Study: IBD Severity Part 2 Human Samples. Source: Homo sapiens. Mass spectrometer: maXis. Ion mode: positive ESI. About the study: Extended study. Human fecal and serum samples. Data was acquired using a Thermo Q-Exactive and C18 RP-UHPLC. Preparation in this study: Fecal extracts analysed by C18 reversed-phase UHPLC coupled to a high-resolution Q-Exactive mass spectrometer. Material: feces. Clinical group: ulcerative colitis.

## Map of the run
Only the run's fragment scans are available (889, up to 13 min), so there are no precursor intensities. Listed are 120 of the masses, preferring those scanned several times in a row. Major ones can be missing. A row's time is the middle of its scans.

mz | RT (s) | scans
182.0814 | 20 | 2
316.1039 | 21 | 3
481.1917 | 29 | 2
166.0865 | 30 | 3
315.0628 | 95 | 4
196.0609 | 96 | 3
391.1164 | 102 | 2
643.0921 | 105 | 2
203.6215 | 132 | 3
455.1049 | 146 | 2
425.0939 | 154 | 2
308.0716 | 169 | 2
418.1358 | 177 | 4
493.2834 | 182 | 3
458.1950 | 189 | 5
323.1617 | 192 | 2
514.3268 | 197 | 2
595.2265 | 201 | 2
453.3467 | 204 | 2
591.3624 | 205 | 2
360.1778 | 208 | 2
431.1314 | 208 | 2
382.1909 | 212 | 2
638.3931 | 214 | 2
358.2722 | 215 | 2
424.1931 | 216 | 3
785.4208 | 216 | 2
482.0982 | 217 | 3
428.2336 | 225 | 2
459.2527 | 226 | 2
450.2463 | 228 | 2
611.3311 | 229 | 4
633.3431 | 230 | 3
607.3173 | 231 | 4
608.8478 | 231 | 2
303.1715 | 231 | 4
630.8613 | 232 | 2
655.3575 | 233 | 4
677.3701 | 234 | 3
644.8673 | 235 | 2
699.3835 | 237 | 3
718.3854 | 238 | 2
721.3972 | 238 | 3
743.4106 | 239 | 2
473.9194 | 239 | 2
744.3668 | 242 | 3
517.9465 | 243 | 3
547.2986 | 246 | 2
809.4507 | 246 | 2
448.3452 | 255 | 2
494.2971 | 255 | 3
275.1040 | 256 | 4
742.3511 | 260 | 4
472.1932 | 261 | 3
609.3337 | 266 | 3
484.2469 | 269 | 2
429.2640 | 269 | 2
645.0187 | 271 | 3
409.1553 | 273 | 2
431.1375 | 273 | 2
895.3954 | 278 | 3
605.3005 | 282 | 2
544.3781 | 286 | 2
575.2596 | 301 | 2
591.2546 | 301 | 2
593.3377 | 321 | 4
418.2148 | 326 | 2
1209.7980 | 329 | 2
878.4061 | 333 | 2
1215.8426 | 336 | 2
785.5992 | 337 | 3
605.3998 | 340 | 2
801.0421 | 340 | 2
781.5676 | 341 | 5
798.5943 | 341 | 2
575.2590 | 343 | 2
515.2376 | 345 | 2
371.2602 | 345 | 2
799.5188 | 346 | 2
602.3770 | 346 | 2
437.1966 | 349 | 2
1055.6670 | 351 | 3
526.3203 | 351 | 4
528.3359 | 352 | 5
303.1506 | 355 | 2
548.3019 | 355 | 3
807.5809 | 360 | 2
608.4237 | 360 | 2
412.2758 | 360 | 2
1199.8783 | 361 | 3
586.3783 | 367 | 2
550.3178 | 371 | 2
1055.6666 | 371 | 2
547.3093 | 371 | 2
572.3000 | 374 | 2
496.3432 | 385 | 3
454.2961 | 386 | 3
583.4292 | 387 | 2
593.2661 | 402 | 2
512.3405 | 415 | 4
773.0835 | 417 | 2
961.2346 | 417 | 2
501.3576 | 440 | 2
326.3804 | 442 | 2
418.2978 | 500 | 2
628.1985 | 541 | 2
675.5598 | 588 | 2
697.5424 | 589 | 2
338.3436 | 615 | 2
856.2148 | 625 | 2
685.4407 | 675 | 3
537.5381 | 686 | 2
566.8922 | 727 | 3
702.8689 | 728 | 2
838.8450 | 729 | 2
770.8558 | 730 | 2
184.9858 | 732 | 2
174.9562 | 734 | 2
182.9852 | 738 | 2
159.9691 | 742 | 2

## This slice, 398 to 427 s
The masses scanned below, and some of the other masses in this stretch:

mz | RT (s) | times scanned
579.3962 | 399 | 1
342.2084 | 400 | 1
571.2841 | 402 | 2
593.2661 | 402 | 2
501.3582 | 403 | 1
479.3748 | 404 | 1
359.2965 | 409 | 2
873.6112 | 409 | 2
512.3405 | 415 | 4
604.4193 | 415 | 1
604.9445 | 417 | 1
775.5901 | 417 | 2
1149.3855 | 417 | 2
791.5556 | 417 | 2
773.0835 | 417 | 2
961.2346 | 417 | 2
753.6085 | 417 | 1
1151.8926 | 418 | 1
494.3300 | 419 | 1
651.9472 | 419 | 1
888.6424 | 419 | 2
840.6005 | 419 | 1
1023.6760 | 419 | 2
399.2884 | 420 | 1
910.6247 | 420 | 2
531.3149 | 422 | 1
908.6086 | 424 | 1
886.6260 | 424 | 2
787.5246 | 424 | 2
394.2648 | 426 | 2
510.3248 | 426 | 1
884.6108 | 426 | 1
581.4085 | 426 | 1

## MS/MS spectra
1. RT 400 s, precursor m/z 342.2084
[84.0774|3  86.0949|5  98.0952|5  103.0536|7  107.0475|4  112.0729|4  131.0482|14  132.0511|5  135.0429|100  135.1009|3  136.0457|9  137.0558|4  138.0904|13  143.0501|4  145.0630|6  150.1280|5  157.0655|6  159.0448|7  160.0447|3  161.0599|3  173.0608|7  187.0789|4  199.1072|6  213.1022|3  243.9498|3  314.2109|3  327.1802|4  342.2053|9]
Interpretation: Formula C21H27NO3, ion [M+H]+. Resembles Pipernonaline (C(CC=Cc1ccc2c(c1)OCO2)CCC=CC(=O)N1CCCCC1) but not peak for peak; possibly an isomer.
Fragment ions: 86.0949 = C5H12N+; 98.0952 = C6H12N+; 103.0536 = C8H7+; 107.0475 = C7H7O+; 131.0482 = C9H7O+; 135.0429 = C8H7O2+; 138.0904 = C8H12NO+; 145.0630 = C10H9O+; 314.2109 = C20H28NO2+; 342.2053 = C21H28NO3+ (precursor)

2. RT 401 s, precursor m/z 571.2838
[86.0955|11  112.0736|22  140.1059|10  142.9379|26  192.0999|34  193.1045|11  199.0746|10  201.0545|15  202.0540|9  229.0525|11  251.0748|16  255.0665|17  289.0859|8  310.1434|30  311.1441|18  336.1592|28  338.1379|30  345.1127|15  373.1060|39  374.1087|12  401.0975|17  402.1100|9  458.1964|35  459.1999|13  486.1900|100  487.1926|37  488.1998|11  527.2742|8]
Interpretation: Likely formula C34H38N2O6 ([M+H]+, ion C34H39N2O6+). Class: Benzodioxoles. This scan alone may not settle the call.
Fragment ions: 86.0955 = C5H12N+; 140.1059 = C8H14NO+; 192.0999 = C11H14NO2+; 199.0746 = C13H11O2+; 201.0545 = C12H9O3+; 289.0859 = C19H13O3+; 310.1434 = C19H20NO3+; 336.1592 = C21H22NO3+; 338.1379 = C20H20NO4+; 373.1060 = C23H17O5+; 401.0975 = C24H17O6+; 486.1900 = C29H28NO6+
Structure candidates for C34H38N2O6 [M+H]+, most likely first: O=C(C1C=CC(c2ccc3c(c2)OCO3)C(C=Cc2ccc3c(c2)OCO3)C1C(=O)N1CCCCC1)N1CCCCC1 12%; O=C(C1C=CC(c2ccc3c(c2)OCO3)C(C(=O)N2CCCCC2)C1C=Cc1ccc2c(c1)OCO2)N1CCCCC1 4%; O=C(C=CC1C(C(=O)N2CCCCC2)C(C=Cc2ccc3c(c2)OCO3)C1c1ccc2c(c1)OCO2)N1CCCCC1 3%; O=C(C=CC1C(C(=O)N2CCCCC2)C=CC(c2ccc3c(c2)OCO3)C1c1ccc2c(c1)OCO2)N1CCCCC1 3%; not listed 78%

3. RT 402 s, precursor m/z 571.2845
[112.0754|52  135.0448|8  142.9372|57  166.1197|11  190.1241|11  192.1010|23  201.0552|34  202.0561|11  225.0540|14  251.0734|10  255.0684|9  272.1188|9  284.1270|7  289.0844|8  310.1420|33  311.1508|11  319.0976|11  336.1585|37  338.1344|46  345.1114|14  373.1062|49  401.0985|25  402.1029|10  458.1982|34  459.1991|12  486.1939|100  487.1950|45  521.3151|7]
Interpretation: Composition C34H39N2O6+; not identified further.
Fragment ions: 112.0754 = C6H10NO+; 192.1010 = C11H14NO2+; 225.0540 = C14H9O3+; 284.1270 = C17H18NO3+; 289.0844 = C19H13O3+; 310.1420 = C19H20NO3+; 311.1508 = C22H19N2+; 319.0976 = C23H13NO+•; 336.1585 = C21H22NO3+; 338.1344 = C20H20NO4+; 345.1114 = C22H17O4+; 373.1062 = C23H17O5+; 401.0985 = C24H17O6+; 458.1982 = C31H26N2O2+•

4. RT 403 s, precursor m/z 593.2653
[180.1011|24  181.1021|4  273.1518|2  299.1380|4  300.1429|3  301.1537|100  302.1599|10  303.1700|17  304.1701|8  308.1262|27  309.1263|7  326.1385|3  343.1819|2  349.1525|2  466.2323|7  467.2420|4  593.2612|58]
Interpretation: Appears at about the same time as scan 2, and the two masses fit one molecule, C34H38N2O6, as [M+H]+ there and [M+Na]+ here. So this ion is probably C34H38N2NaO6+.
Fragment ions: 180.1011 = C10H14NO2+; 304.1701 = C12H27NNaO6+; 308.1262 = C19H18NO3+; 309.1263 = C23H17O+; 593.2612 = C34H38N2NaO6+ (precursor)
Structure candidates, most likely first: Piperine, O=C(C=CC=Cc1ccc2c(c1)OCO2)N1CCCCC1 as [2M+Na]+ 18%; Pipercyclobutanamide A(rel), O=C(C=CC1C(C=Cc2ccc3c(c2)OCO3)C(C(=O)N2CCCCC2)C1c1ccc2c(c1)OCO2)N1CCCCC1 as [M+Na]+ 3%; not listed 79%

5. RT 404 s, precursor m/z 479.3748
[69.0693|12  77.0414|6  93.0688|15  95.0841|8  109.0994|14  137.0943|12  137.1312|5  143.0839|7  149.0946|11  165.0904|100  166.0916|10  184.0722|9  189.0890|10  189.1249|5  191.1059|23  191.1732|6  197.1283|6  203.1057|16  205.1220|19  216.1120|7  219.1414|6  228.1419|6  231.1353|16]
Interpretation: Composition C29H51O5+; not identified further.
Fragment ions: 69.0693 = C5H9+; 93.0688 = C7H9+; 95.0841 = C7H11+; 137.0943 = C9H13O+; 137.1312 = C10H17+; 143.0839 = C11H11+; 149.0946 = C10H13O+; 165.0904 = C10H13O2+; 189.0890 = C12H13O2+; 189.1249 = C13H17O+; 191.1059 = C12H15O2+; 203.1057 = C13H15O2+; 205.1220 = C13H17O2+; 231.1353 = C15H19O2+

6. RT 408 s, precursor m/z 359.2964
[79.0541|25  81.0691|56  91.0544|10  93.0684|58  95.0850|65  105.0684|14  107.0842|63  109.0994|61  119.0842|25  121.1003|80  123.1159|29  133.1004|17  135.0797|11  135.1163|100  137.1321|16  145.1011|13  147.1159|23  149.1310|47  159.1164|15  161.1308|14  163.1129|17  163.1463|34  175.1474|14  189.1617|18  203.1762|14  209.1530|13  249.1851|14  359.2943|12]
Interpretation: [M+H-H2O]+ of Lithocholic acid (C24H40O3); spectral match. CC(CCC(=O)O)C1CCC2C3CCC4CC(O)CCC4(C)C3CCC12C. Belongs to Steroids and steroid derivatives.
Fragment ions: 79.0541 = C6H7+; 81.0691 = C6H9+; 93.0684 = C7H9+; 95.0850 = C7H11+; 105.0684 = C8H9+; 107.0842 = C8H11+; 109.0994 = C8H13+; 119.0842 = C9H11+; 121.1003 = C9H13+; 123.1159 = C9H15+; 133.1004 = C10H13+; 135.0797 = C9H11O+; 135.1163 = C10H15+; 137.1321 = C10H17+; 145.1011 = C11H13+; 147.1159 = C11H15+; 149.1310 = C11H17+; 159.1164 = C12H15+; 161.1308 = C12H17+; 163.1463 = C12H19+; 175.1474 = C13H19+; 189.1617 = C14H21+; 249.1851 = C16H25O2+; 359.2943 = C24H39O2+ (precursor)

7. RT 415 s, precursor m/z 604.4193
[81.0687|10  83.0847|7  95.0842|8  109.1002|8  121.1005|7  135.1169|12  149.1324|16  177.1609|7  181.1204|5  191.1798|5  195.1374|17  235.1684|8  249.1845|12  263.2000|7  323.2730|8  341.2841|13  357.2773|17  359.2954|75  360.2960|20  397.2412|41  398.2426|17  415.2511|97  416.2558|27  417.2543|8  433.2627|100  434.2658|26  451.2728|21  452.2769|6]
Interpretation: Low-mass fragments fit 149.1324 C11H17+, 135.1169 C10H15+, 121.1005 C9H13+, 109.1002 C8H13+, 83.0847 C6H11+. No confident formula. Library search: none.

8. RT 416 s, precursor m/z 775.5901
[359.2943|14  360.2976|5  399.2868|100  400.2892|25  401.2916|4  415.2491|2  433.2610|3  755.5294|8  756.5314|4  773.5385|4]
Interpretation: Composition C48H80NaO6+; not identified further. Class: Steroids and steroid derivatives.
Fragment ions: 359.2943 = C24H39O2+

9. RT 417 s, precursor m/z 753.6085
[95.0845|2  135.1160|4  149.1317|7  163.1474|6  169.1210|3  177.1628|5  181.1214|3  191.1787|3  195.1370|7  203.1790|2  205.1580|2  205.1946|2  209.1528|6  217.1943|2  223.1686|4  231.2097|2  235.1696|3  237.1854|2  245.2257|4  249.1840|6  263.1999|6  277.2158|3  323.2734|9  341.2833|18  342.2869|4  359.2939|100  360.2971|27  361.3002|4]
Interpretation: Composition C48H81O6+; not identified further. Class: Steroids and steroid derivatives.
Fragment ions: 135.1160 = C10H15+; 149.1317 = C11H17+; 163.1474 = C12H19+; 177.1628 = C13H21+; 195.1370 = C12H19O2+; 209.1528 = C13H21O2+; 223.1686 = C14H23O2+; 249.1840 = C16H25O2+; 263.1999 = C17H27O2+; 323.2734 = C24H35+; 341.2833 = C24H37O+; 359.2939 = C24H39O2+

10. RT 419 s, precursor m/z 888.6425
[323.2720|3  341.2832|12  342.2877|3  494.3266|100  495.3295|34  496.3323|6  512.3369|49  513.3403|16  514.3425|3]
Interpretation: Tentative composition C50H86N3O10+. This ion alone may not settle the call.
Fragment ions: 341.2832 = C24H37O+

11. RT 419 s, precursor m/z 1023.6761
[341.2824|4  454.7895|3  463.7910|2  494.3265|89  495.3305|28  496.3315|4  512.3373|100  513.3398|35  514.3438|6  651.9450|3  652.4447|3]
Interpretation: Tentative composition C62H91N2O10+.
Fragment ions: 341.2824 = C24H37O+
Structure candidates for C31H45NO5 [2M+H]+, most likely first: CC(CCC(=O)Nc1ccc(O)c(C(=O)O)c1)C1CCC2C3CCC4CC(O)CCC4(C)C3CCC12C (in silico) 19%; not listed 81%

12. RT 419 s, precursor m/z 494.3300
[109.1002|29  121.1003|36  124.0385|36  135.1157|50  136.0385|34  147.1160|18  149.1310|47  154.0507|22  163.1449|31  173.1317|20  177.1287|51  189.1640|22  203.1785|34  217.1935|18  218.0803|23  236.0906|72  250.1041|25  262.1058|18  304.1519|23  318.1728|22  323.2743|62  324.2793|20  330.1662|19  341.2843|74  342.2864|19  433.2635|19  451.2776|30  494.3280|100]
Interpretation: Precursor ion composition C28H48NO4S+; no structure assigned.
Fragment ions: 109.1002 = C8H13+; 121.1003 = C9H13+; 124.0385 = C6H6NO2+; 135.1157 = C10H15+; 136.0385 = C7H6NO2+; 147.1160 = C11H15+; 149.1310 = C11H17+; 173.1317 = C13H17+; 177.1287 = C9H21OS+; 203.1785 = C15H23+; 217.1935 = C16H25+; 218.0803 = C12H12NO3+; 236.0906 = C12H14NO4+; 250.1041 = C13H16NO4+; 262.1058 = C14H16NO4+; 304.1519 = C17H22NO4+; 318.1728 = C15H28NO4S+; 323.2743 = C21H39S+; 341.2843 = C21H41OS+; 433.2635 = C25H39NO3S+•; 494.3280 = C28H48NO4S+ (precursor)

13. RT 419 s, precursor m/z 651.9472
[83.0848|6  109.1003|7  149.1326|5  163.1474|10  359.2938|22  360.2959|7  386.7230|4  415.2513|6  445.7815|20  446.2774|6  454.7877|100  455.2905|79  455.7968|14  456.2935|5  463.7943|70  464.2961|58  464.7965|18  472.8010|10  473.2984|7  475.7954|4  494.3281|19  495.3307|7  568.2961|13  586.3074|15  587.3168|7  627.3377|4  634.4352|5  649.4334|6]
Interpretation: Low-mass fragments fit 163.1474 C12H19+, 149.1326 C11H17+, 109.1003 C8H13+, 83.0848 C6H11+. No confident formula. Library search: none.

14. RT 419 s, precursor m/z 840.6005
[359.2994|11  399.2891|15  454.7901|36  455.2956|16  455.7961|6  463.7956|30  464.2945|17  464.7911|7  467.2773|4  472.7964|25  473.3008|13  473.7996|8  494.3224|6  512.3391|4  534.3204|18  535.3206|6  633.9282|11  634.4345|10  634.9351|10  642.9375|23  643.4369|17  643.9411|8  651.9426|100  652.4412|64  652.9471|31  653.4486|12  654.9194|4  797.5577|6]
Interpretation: Tentative composition C50H82NO9+. This ion alone may not settle the call. Some main peaks are unassigned, so the spectrum may be mixed.

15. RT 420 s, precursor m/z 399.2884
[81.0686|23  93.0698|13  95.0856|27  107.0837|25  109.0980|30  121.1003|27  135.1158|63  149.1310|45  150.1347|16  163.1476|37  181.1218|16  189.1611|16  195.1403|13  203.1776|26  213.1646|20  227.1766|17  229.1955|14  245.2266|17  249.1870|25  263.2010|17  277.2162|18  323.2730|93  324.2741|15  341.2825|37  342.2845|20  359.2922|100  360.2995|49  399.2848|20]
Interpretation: [M+Na]+ of C24H40O3. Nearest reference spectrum Lithocholic acid, CC(CCC(=O)O)C1CCC2C3CCC4CC(O)CCC4(C)C3CCC12C; the fit is partial, so an isomer is as likely.
Fragment ions: 95.0856 = C7H11+; 121.1003 = C9H13+; 135.1158 = C10H15+; 149.1310 = C11H17+; 163.1476 = C12H19+; 181.1218 = C11H17O2+; 203.1776 = C15H23+; 323.2730 = C24H35+; 341.2825 = C24H37O+; 399.2848 = C24H40NaO3+ (precursor)

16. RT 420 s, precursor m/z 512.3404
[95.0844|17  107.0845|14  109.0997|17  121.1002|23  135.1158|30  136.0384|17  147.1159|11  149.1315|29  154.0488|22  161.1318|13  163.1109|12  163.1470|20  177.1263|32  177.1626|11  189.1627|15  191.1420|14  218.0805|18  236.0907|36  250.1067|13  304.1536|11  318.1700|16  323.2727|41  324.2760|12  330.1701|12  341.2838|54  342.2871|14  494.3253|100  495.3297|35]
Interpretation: Composition C31H46NO5+; not identified further.
Fragment ions: 95.0844 = C7H11+; 107.0845 = C8H11+; 109.0997 = C8H13+; 121.1002 = C9H13+; 135.1158 = C10H15+; 136.0384 = C7H6NO2+; 147.1159 = C11H15+; 149.1315 = C11H17+; 154.0488 = C7H8NO3+; 161.1318 = C12H17+; 163.1109 = C11H15O+; 163.1470 = C12H19+; 177.1263 = C12H17O+; 177.1626 = C13H21+; 189.1627 = C14H21+; 191.1420 = C13H19O+; 218.0805 = C12H12NO3+; 236.0907 = C12H14NO4+; 250.1067 = C13H16NO4+; 304.1536 = C17H22NO4+; 318.1700 = C18H24NO4+; 323.2727 = C24H35+; 330.1701 = C19H24NO4+; 341.2838 = C24H37O+; 494.3253 = C31H44NO4+

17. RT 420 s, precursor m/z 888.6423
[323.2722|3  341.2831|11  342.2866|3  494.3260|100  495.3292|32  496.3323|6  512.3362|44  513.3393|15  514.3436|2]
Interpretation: Tentative composition C50H86N3O10+. This ion alone may not settle the call.
Fragment ions: 341.2831 = C24H37O+

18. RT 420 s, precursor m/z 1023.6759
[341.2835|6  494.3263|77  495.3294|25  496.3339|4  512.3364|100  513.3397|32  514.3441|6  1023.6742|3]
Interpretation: Tentative composition C62H91N2O10+. Class: Steroids and steroid derivatives.
Fragment ions: 341.2835 = C24H37O+
Structure candidates for C31H45NO5 [2M+H]+, most likely first: CC(CCC(=O)Nc1ccc(O)c(C(=O)O)c1)C1CCC2C3CCC4CC(O)CCC4(C)C3CCC12C (in silico) 19%; not listed 81%

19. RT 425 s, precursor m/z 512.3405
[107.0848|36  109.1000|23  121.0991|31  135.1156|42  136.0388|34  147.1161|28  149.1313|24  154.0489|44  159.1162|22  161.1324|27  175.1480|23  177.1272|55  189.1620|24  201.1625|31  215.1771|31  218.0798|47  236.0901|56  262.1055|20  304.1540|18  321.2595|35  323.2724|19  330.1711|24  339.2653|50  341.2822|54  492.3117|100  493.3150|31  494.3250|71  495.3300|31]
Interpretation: Composition C31H46NO5+; not identified further. Class: Steroids and steroid derivatives. This scan alone may not settle the call.
Fragment ions: 107.0848 = C8H11+; 109.1000 = C8H13+; 135.1156 = C10H15+; 136.0388 = C7H6NO2+; 147.1161 = C11H15+; 149.1313 = C11H17+; 154.0489 = C7H8NO3+; 159.1162 = C12H15+; 161.1324 = C12H17+; 175.1480 = C13H19+; 177.1272 = C12H17O+; 189.1620 = C14H21+; 201.1625 = C15H21+; 215.1771 = C16H23+; 218.0798 = C12H12NO3+; 236.0901 = C12H14NO4+; 262.1055 = C14H16NO4+; 304.1540 = C17H22NO4+; 321.2595 = C17H37O5+; 323.2724 = C24H35+; 339.2653 = C24H35O+; 341.2822 = C24H37O+; 494.3250 = C31H44NO4+

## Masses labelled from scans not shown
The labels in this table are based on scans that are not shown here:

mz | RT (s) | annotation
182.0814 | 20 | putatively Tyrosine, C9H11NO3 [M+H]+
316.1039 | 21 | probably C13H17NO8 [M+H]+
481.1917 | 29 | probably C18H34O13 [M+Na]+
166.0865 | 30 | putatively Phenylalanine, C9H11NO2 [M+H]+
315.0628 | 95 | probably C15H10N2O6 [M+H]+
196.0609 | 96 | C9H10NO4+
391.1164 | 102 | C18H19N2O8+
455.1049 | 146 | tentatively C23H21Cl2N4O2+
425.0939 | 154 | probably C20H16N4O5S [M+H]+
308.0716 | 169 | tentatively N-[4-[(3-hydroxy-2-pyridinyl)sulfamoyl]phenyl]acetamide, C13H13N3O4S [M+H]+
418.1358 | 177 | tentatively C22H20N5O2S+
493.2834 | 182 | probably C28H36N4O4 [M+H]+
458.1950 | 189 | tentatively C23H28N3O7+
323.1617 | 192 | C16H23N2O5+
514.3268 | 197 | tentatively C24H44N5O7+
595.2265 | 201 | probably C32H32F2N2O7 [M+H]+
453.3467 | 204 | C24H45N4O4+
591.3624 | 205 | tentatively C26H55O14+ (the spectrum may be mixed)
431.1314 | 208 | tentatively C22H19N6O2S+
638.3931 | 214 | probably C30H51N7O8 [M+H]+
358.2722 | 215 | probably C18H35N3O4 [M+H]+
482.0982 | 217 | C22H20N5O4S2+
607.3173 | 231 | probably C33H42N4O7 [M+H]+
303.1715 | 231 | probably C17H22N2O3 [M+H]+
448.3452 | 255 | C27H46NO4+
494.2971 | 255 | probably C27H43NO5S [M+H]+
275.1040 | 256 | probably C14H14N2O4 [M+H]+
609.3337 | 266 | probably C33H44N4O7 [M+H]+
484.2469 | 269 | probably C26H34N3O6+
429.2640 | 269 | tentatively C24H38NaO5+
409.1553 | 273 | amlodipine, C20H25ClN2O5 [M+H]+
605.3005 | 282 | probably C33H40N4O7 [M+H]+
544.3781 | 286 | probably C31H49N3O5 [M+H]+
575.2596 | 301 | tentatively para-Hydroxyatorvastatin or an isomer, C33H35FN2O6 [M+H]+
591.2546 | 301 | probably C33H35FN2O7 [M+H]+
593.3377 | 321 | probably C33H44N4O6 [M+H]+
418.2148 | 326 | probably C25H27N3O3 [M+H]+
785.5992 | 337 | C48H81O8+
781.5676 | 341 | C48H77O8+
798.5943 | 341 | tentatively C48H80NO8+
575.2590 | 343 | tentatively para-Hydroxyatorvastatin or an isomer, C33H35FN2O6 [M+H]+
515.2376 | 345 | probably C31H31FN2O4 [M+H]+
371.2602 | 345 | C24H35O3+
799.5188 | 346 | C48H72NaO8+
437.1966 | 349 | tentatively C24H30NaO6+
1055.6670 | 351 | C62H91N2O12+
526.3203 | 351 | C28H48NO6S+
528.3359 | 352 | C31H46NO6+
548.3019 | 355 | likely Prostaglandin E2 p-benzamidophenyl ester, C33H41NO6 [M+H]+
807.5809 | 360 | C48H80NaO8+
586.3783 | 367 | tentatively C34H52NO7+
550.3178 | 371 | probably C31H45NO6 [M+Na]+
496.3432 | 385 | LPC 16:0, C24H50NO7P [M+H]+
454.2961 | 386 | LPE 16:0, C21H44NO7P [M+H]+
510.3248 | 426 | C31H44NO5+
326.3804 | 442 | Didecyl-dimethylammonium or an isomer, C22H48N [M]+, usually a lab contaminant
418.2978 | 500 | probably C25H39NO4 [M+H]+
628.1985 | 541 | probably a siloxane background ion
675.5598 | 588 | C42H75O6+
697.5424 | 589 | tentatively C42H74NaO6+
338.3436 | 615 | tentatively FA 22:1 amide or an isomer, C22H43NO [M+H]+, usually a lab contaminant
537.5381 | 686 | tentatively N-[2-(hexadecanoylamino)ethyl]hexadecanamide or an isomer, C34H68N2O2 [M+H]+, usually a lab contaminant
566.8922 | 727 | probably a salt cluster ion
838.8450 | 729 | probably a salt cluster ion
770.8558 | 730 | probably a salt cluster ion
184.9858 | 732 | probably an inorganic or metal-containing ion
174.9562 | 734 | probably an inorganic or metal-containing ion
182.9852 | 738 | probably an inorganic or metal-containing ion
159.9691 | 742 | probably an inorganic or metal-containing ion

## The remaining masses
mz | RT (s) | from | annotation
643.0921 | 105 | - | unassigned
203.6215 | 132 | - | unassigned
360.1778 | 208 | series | likely an ethoxylated polymer, in a series 44.026 Da apart in neutral mass
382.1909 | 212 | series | likely an ethoxylated polymer, in a series 44.026 Da apart in neutral mass
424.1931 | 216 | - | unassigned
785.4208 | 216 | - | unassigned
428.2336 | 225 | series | likely an ethoxylated polymer, in a series 44.026 Da apart in neutral mass
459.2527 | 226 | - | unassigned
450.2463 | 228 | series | likely an ethoxylated polymer, in a series 44.026 Da apart in neutral mass
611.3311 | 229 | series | likely an ethoxylated polymer, in a series 44.026 Da apart in neutral mass
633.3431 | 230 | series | likely an ethoxylated polymer, in a series 44.026 Da apart in neutral mass
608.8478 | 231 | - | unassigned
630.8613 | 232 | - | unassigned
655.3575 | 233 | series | likely an ethoxylated polymer, in a series 44.026 Da apart in neutral mass
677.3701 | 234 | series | likely an ethoxylated polymer, in a series 44.026 Da apart in neutral mass
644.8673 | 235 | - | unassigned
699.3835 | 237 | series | likely an ethoxylated polymer, in a series 44.026 Da apart in neutral mass
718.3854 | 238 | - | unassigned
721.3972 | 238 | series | likely an ethoxylated polymer, in a series 44.026 Da apart in neutral mass
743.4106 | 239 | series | likely an ethoxylated polymer, in a series 44.026 Da apart in neutral mass
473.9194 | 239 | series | likely an ethoxylated polymer, in a series 44.026 Da apart in neutral mass
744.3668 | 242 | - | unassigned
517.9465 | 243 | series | likely an ethoxylated polymer, in a series 44.026 Da apart in neutral mass
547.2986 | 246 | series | likely an ethoxylated polymer, in a series 44.026 Da apart in neutral mass
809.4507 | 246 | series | likely an ethoxylated polymer, in a series 44.026 Da apart in neutral mass
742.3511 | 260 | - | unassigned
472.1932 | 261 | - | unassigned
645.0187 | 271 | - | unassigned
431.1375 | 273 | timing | probably [M+Na]+ of the molecule that gives 409.1553 (amlodipine)
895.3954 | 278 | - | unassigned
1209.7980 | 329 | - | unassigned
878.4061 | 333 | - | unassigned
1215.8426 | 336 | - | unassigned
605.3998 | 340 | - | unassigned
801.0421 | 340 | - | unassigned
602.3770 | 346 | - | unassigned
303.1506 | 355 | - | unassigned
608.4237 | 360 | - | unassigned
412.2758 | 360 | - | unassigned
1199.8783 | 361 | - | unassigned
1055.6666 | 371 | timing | probably [2M+H]+ of the molecule that gives 550.3178 (C31H45NO6)
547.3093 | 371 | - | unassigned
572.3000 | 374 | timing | probably [M+2Na-H]+ of the molecule that gives 550.3178 (C31H45NO6)
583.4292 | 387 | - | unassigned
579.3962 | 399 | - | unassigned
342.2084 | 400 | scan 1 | tentatively Pipernonaline or an isomer, C21H27NO3 [M+H]+
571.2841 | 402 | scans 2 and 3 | probably C34H38N2O6 [M+H]+
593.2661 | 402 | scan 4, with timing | probably [M+Na]+ of the molecule that gives 571.2841 (C34H38N2O6)
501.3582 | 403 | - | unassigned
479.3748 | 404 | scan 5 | C29H51O5+
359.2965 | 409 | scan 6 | putatively Lithocholic acid, C24H40O3 [M+H-H2O]+
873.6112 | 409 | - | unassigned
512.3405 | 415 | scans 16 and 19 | C31H46NO5+
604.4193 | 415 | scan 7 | unassigned
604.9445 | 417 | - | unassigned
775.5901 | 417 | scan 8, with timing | probably [2M+Na]+ of the molecule that gives 399.2884 (tentatively Lithocholic acid or an isomer)
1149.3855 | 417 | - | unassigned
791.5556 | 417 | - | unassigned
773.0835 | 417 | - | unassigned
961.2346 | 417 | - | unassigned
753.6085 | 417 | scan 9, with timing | probably [2M+H]+ of the molecule that gives 399.2884 (tentatively Lithocholic acid or an isomer)
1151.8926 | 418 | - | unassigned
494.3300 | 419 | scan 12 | C28H48NO4S+
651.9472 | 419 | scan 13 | unassigned
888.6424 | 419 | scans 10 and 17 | tentatively C50H86N3O10+
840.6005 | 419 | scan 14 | tentatively C50H82NO9+ (the spectrum may be mixed)
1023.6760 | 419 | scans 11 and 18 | tentatively C62H91N2O10+
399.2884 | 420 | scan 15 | tentatively Lithocholic acid or an isomer, C24H40O3 [M+Na]+
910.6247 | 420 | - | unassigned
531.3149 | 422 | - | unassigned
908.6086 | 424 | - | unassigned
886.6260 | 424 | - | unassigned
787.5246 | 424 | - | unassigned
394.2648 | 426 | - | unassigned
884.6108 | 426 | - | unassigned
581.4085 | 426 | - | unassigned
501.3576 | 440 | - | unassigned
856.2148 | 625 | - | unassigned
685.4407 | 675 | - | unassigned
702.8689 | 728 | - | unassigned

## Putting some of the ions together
- At 273 s, 2 masses probably come from one molecule, amlodipine (C20H25ClN2O5): 409.1553 [M+H]+ and 431.1375 [M+Na]+.
- At 371 s, 3 masses probably come from one molecule, C31H45NO6: 550.3178 [M+Na]+, 572.3000 [M+2Na-H]+ and 1055.6666 [2M+H]+.
- At 402 s, 2 masses probably come from one molecule, C34H38N2O6: 571.2841 [M+H]+ and 593.2661 [M+Na]+.
- At 420 s, 3 masses probably come from one molecule, tentatively Lithocholic acid or an isomer (C24H40O3): 399.2884 [M+Na]+, 753.6085 [2M+H]+ and 775.5901 [2M+Na]+.